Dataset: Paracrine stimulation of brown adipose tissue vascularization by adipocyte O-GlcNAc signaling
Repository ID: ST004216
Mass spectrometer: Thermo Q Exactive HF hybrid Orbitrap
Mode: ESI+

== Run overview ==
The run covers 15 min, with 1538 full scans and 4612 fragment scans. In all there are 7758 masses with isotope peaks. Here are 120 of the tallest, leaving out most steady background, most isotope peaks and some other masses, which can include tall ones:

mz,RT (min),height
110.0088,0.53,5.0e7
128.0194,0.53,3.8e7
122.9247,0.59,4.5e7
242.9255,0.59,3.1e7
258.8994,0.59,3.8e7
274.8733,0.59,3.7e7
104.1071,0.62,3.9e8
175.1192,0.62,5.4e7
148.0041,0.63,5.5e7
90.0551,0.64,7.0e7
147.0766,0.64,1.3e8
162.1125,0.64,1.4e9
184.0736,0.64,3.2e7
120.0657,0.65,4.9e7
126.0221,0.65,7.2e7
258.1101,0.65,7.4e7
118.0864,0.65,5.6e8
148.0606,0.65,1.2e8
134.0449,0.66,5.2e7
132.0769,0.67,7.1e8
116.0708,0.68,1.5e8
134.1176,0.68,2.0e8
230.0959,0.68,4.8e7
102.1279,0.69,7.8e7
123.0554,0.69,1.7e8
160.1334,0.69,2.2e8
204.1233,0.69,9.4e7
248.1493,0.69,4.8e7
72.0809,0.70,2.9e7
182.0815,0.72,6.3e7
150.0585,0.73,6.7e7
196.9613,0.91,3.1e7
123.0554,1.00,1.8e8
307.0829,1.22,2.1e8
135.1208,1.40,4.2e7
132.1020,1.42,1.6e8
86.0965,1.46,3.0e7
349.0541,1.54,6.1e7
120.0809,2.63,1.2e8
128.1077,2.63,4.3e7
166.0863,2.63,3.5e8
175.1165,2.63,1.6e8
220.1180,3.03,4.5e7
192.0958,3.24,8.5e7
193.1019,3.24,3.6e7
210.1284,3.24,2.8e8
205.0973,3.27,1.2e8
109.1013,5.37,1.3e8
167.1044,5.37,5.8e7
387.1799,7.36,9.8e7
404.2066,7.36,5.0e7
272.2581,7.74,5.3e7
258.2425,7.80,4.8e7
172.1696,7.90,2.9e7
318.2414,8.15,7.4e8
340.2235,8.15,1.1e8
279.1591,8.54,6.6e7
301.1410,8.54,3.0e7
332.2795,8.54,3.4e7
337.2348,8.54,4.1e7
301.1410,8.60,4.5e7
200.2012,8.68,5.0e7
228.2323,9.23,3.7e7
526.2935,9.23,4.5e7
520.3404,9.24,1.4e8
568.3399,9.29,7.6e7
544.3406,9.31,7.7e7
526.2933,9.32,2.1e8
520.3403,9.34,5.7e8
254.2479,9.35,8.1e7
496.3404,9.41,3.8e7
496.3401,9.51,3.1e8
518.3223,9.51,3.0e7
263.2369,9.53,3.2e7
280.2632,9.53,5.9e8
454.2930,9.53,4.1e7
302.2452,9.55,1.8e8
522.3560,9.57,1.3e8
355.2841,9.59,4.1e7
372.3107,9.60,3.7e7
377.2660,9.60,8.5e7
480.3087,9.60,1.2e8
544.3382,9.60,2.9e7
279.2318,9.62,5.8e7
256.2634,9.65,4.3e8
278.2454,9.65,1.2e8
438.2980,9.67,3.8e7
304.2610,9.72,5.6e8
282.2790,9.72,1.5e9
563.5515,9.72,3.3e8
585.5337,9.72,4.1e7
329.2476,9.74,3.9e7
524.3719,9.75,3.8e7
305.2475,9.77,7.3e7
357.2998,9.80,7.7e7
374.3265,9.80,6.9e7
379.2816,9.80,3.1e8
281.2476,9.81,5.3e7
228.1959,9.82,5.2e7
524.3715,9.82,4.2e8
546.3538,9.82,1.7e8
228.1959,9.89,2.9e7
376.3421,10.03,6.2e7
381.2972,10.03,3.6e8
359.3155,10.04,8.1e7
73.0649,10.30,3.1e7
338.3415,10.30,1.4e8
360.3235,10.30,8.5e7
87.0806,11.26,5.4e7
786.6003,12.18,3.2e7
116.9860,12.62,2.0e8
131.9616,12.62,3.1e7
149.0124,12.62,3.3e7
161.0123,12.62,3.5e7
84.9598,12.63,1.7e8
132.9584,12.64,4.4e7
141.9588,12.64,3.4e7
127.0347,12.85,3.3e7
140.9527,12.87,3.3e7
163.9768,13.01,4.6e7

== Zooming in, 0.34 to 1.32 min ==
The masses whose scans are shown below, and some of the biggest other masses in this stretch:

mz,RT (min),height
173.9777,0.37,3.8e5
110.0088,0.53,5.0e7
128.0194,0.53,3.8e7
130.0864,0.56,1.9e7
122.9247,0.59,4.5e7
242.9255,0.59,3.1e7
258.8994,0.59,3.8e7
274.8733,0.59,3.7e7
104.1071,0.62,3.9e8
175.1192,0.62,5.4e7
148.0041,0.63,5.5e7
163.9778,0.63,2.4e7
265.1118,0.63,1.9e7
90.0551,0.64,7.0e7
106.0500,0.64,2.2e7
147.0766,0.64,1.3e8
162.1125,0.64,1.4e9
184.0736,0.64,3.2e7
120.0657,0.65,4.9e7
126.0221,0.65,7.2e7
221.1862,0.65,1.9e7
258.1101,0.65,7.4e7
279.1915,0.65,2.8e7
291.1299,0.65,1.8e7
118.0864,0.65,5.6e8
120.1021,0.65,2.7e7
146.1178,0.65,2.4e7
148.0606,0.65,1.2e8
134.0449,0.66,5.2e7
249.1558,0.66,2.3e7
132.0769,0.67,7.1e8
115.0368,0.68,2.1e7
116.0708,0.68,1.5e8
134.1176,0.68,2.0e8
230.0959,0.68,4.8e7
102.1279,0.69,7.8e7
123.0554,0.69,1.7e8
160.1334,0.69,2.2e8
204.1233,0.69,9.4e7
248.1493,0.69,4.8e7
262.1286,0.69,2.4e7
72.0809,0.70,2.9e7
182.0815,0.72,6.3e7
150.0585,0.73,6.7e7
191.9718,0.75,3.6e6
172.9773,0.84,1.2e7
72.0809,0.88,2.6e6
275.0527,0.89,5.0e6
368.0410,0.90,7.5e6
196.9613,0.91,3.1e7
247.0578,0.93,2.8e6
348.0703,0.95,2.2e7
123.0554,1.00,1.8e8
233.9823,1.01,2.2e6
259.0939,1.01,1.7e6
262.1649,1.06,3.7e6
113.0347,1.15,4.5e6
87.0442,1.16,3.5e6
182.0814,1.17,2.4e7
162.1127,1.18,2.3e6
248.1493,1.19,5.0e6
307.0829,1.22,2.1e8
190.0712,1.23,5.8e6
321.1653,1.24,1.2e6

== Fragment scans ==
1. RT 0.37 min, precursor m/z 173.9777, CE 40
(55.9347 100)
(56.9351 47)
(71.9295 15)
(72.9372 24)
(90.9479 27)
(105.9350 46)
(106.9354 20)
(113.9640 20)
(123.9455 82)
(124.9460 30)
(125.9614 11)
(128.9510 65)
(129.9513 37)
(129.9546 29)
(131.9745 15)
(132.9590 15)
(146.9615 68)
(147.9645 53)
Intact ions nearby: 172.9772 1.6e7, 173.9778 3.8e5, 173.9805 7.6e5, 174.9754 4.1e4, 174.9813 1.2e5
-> Likely inorganic or metal-containing ion. (p = 0.65)

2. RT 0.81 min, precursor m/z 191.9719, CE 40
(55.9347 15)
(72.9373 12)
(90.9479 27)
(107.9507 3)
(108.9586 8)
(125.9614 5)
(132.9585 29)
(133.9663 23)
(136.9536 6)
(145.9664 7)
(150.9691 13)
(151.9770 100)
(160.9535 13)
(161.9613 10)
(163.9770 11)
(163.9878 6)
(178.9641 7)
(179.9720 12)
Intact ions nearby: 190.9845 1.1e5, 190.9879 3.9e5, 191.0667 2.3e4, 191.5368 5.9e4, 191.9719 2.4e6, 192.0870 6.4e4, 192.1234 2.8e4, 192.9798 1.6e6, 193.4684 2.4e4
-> Likely inorganic or metal-containing ion. (p = 0.80)

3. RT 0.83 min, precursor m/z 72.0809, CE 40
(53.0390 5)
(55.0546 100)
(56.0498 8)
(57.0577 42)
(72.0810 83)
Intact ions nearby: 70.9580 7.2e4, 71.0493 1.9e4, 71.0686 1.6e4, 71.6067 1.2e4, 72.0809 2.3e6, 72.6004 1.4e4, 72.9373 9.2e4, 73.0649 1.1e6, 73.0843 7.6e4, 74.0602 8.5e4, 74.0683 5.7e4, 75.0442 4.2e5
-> C4H10N+; most likely C4H9N as [M+H]+. No structure assigned. (p = 0.92).
Possible structures (probability):
- Pyrrolidine, C1CCNC1 as [M+H]+, p=42%
- 1-amino-2-methylpropan-2-ol, CC(C)(O)CN as [M+H-H2O]+, p=5%
- none of these, p=53%
Peaks:
- 55.0546: C4H7+ loss of NH3
- 56.0498: C3H6N+ loss of CH4
- 72.0810: C4H10N+ precursor

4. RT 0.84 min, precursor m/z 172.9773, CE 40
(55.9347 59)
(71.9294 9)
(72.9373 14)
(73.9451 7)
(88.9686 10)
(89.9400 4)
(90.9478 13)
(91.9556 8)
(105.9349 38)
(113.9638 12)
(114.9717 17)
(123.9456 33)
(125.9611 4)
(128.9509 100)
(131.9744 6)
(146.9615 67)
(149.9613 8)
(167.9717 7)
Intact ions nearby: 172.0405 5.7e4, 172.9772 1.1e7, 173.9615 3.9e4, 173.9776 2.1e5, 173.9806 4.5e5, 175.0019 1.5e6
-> Likely inorganic or metal-containing ion. (p = 0.80)

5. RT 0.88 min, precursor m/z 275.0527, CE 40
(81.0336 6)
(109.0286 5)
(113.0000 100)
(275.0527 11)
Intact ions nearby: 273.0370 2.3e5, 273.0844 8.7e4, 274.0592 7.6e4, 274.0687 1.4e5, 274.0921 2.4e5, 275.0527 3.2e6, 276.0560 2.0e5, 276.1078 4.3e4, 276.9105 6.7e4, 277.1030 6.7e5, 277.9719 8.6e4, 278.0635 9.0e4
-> [M+H]+ of C7H15O9P; best candidate, uncertain: COP(=O)(O)OC1C(O)C(O)C(O)C(O)C1O. (p = 0.66).
Possible structures for C7H15O9P [M+H]+ (probability):
- COP(=O)(O)OC1C(O)C(O)C(O)C(O)C1O, p=66%
- none of these, p=34%
Peaks:
- 81.0336: C5H5O+
- 109.0286: C6H5O2+
- 113.0000: CH6O4P+ loss of C6H10O5
- 275.0527: C7H16O9P+ precursor

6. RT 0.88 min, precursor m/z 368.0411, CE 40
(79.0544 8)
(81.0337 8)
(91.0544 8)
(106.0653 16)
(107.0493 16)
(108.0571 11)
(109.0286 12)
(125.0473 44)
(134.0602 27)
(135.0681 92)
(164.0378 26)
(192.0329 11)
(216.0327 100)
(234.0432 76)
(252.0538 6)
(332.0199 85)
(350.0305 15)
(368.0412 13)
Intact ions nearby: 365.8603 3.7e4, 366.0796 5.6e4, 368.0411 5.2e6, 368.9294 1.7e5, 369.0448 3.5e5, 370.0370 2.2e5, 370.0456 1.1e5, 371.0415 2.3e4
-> Losses from the precursor: H2O to 350.0305, 2 H2O to 332.0199. Tentative formulas, best first: C13H15NNaO8S+ 0.34.

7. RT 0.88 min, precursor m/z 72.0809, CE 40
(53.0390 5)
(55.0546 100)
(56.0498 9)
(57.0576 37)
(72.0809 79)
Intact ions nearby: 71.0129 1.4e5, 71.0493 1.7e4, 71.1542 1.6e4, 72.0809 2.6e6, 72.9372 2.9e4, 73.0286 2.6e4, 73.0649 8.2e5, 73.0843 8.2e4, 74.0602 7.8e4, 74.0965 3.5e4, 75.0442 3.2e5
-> C4H10N+; most likely C4H9N as [M+H]+. No structure assigned. (p = 0.92).
Possible structures (probability):
- Pyrrolidine, C1CCNC1 as [M+H]+, p=42%
- 1-amino-2-methylpropan-2-ol, CC(C)(O)CN as [M+H-H2O]+, p=5%
- none of these, p=53%
Peaks:
- 55.0546: C4H7+ loss of NH3
- 56.0498: C3H6N+ loss of CH4
- 72.0809: C4H10N+ precursor

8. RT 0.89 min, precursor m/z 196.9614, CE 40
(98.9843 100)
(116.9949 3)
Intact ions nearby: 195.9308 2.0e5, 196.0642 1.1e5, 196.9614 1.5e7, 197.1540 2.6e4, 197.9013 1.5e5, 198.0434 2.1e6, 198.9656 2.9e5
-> Likely inorganic or metal-containing ion. A better scan would help confirm this. (p = 0.78)

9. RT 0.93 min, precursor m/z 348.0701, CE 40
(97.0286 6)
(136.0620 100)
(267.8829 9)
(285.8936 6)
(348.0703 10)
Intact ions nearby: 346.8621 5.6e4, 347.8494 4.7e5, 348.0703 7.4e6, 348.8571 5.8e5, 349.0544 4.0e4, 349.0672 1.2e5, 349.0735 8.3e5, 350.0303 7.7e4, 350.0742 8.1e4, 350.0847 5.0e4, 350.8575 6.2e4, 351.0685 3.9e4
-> C10H15N5O7P+; most likely C10H14N5O7P as [M+H]+. No structure assigned. (p = 0.77).
Possible structures for C10H14N5O7P [M+H]+ (probability):
- adenosine 5'-monophosphate, Nc1ncnc2c1ncn2C1OC(COP(=O)(O)O)C(O)C1O, p=44%
- 2'-Adenylic acid, Nc1ncnc2c1ncn2C1OC(CO)C(O)C1OP(=O)(O)O, p=10%
- Alpha-adenosine monophosphate, Nc1ncnc2ncn(C3OC(COP(=O)(O)O)C(O)C3O)c12, p=3%
- none of these, p=43%
Peaks:
- 97.0286: C5H5O2+
- 136.0620: C5H6N5+
- 348.0703: C10H15N5O7P+ precursor

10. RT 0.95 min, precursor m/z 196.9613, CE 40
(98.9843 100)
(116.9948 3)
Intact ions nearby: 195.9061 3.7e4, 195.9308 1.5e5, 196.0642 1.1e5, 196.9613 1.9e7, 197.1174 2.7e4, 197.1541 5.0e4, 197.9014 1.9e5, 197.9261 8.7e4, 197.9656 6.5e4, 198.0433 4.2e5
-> Likely inorganic or metal-containing ion. A better scan would help confirm this. (p = 0.78)

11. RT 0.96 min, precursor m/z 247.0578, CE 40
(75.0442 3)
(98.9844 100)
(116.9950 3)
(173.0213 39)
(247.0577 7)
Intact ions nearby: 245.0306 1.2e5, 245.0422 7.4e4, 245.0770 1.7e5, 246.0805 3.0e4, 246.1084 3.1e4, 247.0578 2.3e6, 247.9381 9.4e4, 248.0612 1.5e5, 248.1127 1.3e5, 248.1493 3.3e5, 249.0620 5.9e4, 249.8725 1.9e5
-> [M+H]+ of C6H15O8P, probably glycero-3-phospho-(1'-glycerol), O=P(O)(OCC(O)CO)OCC(O)CO. (p = 0.72).
Possible structures for C6H15O8P [M+H]+ (probability):
- glycero-3-phospho-(1'-glycerol), O=P(O)(OCC(O)CO)OCC(O)CO, p=72%
- O=P(O)(OCC(O)CO)OC(CO)CO, p=4%
- none of these, p=24%
Peaks:
- 98.9844: H4O4P+ loss of C6H12O4
- 173.0213: C3H10O6P+ loss of C3H6O2
- 247.0577: C6H16O8P+ precursor

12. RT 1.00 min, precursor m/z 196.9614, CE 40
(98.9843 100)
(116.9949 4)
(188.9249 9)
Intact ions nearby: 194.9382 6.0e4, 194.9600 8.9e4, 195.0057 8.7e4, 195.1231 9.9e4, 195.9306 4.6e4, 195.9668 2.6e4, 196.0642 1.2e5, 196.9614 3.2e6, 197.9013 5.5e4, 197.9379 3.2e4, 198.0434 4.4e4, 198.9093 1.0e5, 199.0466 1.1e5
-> Likely inorganic or metal-containing ion. A better scan would help confirm this. (p = 0.78)

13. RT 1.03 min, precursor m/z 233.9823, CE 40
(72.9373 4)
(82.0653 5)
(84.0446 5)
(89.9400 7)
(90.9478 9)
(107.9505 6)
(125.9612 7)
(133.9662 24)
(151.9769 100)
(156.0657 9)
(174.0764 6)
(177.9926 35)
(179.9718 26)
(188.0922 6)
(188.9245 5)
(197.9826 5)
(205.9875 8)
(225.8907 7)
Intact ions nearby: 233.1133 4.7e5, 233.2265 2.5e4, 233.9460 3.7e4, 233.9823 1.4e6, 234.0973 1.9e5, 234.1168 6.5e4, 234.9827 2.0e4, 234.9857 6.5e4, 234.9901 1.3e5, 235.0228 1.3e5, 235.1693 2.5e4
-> Reads as iron adduct ion (FeC6H10O6+). (p = 0.85)

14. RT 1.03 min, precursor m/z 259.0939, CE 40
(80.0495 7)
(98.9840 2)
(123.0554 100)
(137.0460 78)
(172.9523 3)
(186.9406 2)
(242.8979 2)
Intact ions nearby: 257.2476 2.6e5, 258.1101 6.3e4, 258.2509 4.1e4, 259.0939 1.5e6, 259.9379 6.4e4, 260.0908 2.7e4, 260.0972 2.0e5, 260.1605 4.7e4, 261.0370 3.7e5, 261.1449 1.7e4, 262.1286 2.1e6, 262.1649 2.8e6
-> Not annotated.

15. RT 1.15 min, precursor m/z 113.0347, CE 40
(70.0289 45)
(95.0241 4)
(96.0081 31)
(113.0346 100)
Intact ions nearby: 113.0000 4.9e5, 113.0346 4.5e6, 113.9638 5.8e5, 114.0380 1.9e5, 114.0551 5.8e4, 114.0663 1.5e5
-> [M+H]+ of C4H4N2O2, probably Uracil, O=c1cc[nH]c(=O)[nH]1. (p = 0.81). Class: Diazines.
Possible structures for C4H4N2O2 [M+H]+ (probability):
- Uracil, O=c1cc[nH]c(=O)[nH]1, p=81%
- none of these, p=19%
Peaks:
- 70.0289: C3H4NO+ loss of HNCO
- 95.0241: C4H3N2O+ loss of H2O
- 96.0081: C4H2NO2+ loss of NH3
- 113.0346: C4H5N2O2+ precursor

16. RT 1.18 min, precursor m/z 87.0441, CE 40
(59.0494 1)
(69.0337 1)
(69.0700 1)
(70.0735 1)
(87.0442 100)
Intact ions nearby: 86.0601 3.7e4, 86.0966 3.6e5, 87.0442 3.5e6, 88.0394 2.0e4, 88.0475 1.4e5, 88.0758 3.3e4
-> C4H7O2+; most likely C4H6O2 as [M+H]+. No structure assigned. (p = 0.82).
Possible structures for C4H6O2 [M+H]+ (probability):
- CC(=O)C(C)=O, p=50%
- gamma-Butyrolactone, O=C1CCCO1, p=7%
- 3,3-dimethyloxiran-2-one, CC1(C)OC1=O, p=6%
- Methacrylic acid, C=C(C)C(=O)O, p=5%
- Vinyl acetate, C=COC(C)=O, p=5%
- none of these, p=27%
Peaks:
- 59.0494: C3H7O+ loss of CO
- 69.0337: C4H5O+ loss of H2O
- 87.0442: C4H7O2+ precursor

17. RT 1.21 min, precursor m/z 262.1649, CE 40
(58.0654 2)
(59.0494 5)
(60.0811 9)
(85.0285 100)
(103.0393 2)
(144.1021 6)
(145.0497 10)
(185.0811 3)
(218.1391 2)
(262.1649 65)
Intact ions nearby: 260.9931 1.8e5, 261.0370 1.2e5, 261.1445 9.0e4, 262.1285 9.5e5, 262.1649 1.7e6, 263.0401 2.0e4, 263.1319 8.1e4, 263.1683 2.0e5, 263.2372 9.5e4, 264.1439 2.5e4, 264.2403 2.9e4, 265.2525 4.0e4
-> Level 3: CAR 5:0;O | C12H23NO5 | [M+H]+.
Peaks:
- 59.0494: C3H7O+
- 60.0811: C3H10N+
- 85.0285: C4H5O2+ loss of C8H19NO3
- 144.1021: C7H14NO2+ loss of C5H10O3
- 145.0497: C6H9O4+ loss of C6H15NO
- 262.1649: C12H24NO5+ precursor

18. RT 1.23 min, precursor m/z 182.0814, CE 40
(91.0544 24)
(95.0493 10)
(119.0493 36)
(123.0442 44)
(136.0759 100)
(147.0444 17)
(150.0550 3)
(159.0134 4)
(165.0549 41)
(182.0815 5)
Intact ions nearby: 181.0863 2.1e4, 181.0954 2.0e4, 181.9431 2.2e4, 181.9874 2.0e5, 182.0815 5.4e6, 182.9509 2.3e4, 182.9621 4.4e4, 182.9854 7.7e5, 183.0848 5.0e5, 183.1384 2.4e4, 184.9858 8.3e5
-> Ion formula C9H12NO3+; adduct and structure open. (p = 1.00). Class: Carboxylic acids and derivatives.
Peaks:
- 91.0544: C7H7+ loss of C2H5NO3
- 95.0493: C6H7O+ loss of C3H5NO2
- 119.0493: C8H7O+ loss of CH5NO2
- 123.0442: C7H7O2+ loss of C2H5NO
- 136.0759: C8H10NO+ loss of CH2O2
- 147.0444: C9H7O2+ loss of H2O + NH3
- 165.0549: C9H9O3+ loss of NH3
- 182.0815: C9H12NO3+ precursor

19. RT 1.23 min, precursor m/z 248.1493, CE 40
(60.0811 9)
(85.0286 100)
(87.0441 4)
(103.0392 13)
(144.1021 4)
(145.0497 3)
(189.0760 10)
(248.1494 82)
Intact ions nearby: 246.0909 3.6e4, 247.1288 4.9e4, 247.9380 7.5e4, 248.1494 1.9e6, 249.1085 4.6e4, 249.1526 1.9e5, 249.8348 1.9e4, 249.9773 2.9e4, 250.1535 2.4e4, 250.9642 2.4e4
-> [M+H]+ of CAR 4:0;O, C11H21NO5; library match, given at the level the spectrum supports. Belongs to acylcarnitine.
Peaks:
- 60.0811: C3H10N+ loss of C8H12O5
- 85.0286: C4H5O2+ loss of C7H17NO3
- 103.0392: C4H7O3+ loss of C7H15NO2
- 144.1021: C7H14NO2+ loss of C4H8O3
- 189.0760: C8H13O5+ loss of C3H9N
- 248.1494: C11H22NO5+ precursor

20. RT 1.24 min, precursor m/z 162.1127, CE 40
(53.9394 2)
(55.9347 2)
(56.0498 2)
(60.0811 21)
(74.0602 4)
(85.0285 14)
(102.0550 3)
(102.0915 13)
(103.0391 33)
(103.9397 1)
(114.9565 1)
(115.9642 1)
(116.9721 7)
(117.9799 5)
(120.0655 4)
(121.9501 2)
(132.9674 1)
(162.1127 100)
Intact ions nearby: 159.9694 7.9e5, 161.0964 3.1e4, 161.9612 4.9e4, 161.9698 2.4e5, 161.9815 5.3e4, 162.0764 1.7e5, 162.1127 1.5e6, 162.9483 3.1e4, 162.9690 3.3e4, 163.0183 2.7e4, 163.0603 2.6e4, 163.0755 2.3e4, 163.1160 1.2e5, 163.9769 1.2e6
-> Ion formula C7H16NO3+; adduct and structure open. (p = 1.00). Class: Organonitrogen compounds.
Peaks:
- 56.0498: C3H6N+ loss of C4H10O3
- 60.0811: C3H10N+ loss of C4H6O3
- 74.0602: C3H8NO+ loss of C4H8O2
- 85.0285: C4H5O2+
- 102.0550: C4H8NO2+ loss of C3H8O
- 102.0915: C5H12NO+ loss of C2H4O2
- 103.0391: C4H7O3+ loss of C3H9N
- 120.0655: C4H10NO3+ loss of C3H6
- 162.1127: C7H16NO3+ precursor

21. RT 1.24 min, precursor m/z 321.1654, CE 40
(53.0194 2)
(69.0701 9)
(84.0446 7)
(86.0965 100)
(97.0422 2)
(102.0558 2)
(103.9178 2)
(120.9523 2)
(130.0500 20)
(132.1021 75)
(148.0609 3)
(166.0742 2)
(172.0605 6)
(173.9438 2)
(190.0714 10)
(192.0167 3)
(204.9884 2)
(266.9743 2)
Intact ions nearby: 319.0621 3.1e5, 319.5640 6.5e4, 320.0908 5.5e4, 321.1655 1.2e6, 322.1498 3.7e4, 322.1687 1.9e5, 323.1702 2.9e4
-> Tentative formulas, best first: C13H25N2O7+ 0.57. The first would be C13H24N2O7 as [M+H]+. If C13H25N2O7+: assigned product ions: 190.0714 C7H12NO5+, 172.0605 C7H10NO4+, 132.1021 C6H14NO2+, 130.0500 C5H8NO3+, 86.0965 C5H12N+, 84.0446 C4H6NO+, 69.0701 C5H9+.

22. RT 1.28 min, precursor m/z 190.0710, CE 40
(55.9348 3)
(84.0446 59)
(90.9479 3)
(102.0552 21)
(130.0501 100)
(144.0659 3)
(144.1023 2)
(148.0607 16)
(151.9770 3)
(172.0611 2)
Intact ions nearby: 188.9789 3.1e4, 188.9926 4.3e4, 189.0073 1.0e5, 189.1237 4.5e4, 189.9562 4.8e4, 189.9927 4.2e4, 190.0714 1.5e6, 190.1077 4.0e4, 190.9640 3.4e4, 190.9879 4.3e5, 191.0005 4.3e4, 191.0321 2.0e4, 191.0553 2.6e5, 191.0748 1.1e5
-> Neutral formula C7H11NO5 ([M+H]+); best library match N-acetyl-dl-glutamic acid, SMILES CC(O)=NC(CCC(=O)O)C(=O)O. Compound class: Organic acids and derivatives / Carboxylic acids and derivatives.
Peaks:
- 84.0446: C4H6NO+ loss of C3H6O4
- 102.0552: C4H8NO2+ loss of C3H4O3
- 130.0501: C5H8NO3+ from *CC(N=C(C)O)C(=O)O
- 144.0659: C6H10NO3+ loss of CH2O2
- 148.0607: C5H10NO4+ loss of C2H2O
- 172.0611: C7H10NO4+ loss of H2O

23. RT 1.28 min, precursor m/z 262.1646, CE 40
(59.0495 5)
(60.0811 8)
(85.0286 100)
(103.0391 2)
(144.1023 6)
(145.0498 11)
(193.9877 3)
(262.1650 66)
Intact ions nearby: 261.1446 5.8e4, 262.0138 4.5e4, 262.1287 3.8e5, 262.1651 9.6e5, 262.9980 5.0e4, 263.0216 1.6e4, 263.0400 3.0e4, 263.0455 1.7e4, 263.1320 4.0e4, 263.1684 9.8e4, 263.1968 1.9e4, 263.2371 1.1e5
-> Level 3: CAR 5:0;O | C12H23NO5 | [M+H]+.
Peaks:
- 59.0495: C3H7O+
- 60.0811: C3H10N+
- 85.0286: C4H5O2+ loss of C8H19NO3
- 144.1023: C7H14NO2+ loss of C5H10O3
- 145.0498: C6H9O4+ loss of C6H15NO
- 262.1650: C12H24NO5+ precursor

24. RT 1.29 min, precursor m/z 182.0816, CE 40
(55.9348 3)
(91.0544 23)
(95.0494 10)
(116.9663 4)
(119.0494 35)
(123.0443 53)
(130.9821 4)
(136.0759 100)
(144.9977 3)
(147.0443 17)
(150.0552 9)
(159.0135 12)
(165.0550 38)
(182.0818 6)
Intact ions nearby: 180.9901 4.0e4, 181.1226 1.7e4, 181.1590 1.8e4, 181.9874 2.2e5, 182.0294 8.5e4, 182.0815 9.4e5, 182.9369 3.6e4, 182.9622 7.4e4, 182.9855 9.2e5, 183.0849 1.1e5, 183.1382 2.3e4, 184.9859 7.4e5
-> Neutral formula C9H11NO3 ([M+H]+); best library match Tyrosine, SMILES NC(Cc1ccc(O)cc1)C(=O)O. Belongs to Organic acids and derivatives / Carboxylic acids and derivatives.
Peaks:
- 91.0544: C7H7+ loss of C2H5NO3
- 95.0494: C6H7O+ loss of C3H5NO2
- 119.0494: C8H7O+ loss of CH5NO2
- 123.0443: C7H7O2+ loss of C2H5NO
- 136.0759: C8H10NO+ loss of CH2O2
- 147.0443: C9H7O2+ loss of H2O + NH3
- 165.0550: C9H9O3+ loss of NH3
- 182.0818: C9H12NO3+ precursor

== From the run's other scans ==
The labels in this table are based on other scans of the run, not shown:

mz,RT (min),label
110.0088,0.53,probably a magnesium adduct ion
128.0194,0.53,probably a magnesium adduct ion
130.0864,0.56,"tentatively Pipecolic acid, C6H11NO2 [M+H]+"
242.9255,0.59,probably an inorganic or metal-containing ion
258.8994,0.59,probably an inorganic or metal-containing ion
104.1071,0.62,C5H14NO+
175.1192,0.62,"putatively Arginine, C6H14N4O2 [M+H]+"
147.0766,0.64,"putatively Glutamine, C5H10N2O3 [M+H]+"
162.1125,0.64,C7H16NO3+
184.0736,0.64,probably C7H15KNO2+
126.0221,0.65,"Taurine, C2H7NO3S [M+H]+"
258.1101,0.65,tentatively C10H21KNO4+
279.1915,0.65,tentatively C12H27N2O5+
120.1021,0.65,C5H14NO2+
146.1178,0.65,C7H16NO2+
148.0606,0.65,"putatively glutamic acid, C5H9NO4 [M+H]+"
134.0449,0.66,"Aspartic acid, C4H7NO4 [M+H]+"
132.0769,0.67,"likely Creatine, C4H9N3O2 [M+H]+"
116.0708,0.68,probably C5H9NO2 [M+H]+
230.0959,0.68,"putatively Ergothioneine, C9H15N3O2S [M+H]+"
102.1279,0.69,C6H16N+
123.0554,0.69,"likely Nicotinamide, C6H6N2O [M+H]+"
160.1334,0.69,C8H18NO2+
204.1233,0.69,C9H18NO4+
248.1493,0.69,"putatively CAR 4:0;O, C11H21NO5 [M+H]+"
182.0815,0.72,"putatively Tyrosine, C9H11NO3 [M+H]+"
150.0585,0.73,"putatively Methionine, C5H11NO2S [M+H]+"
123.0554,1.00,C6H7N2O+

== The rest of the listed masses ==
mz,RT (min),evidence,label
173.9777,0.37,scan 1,probably an inorganic or metal-containing ion
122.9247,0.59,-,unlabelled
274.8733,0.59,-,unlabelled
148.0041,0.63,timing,probably [M+Na]+ of the molecule that gives 126.0221 (Taurine)
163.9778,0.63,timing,probably [M+K]+ of the molecule that gives 126.0221 (Taurine)
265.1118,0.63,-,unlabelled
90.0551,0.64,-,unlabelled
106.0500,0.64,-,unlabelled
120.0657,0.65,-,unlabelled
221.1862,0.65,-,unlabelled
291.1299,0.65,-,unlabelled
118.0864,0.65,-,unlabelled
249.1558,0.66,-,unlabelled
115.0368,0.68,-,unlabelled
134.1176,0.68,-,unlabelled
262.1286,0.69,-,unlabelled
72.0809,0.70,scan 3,probably C4H9N [M+H]+
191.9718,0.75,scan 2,probably an inorganic or metal-containing ion
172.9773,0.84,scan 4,probably an inorganic or metal-containing ion
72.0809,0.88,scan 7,probably C4H9N [M+H]+
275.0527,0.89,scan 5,"tentatively COP(=O)(O)OC1C(O)C(O)C(O)C(O)C1O, C7H15O9P [M+H]+"
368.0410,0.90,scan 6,unlabelled
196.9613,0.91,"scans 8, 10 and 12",probably an inorganic or metal-containing ion
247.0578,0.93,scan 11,"likely glycero-3-phospho-(1'-glycerol), C6H15O8P [M+H]+"
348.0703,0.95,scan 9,probably C10H14N5O7P [M+H]+
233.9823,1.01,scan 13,probably an iron adduct ion
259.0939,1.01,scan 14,unlabelled
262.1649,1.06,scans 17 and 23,"CAR 5:0;O, C12H23NO5 [M+H]+"
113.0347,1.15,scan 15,"likely Uracil, C4H4N2O2 [M+H]+"
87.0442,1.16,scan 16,probably C4H6O2 [M+H]+
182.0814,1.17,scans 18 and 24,"putatively Tyrosine, C9H11NO3 [M+H]+"
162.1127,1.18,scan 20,C7H16NO3+
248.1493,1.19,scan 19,"putatively CAR 4:0;O, C11H21NO5 [M+H]+"
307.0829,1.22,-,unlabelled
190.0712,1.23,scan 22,"putatively N-acetyl-dl-glutamic acid, C7H11NO5 [M+H]+"
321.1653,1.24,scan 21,unlabelled

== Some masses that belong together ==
- At 0.65 min, 3 masses probably come from one molecule, Taurine (C2H7NO3S): 126.0221 [M+H]+, 148.0041 [M+Na]+ and 163.9778 [M+K]+.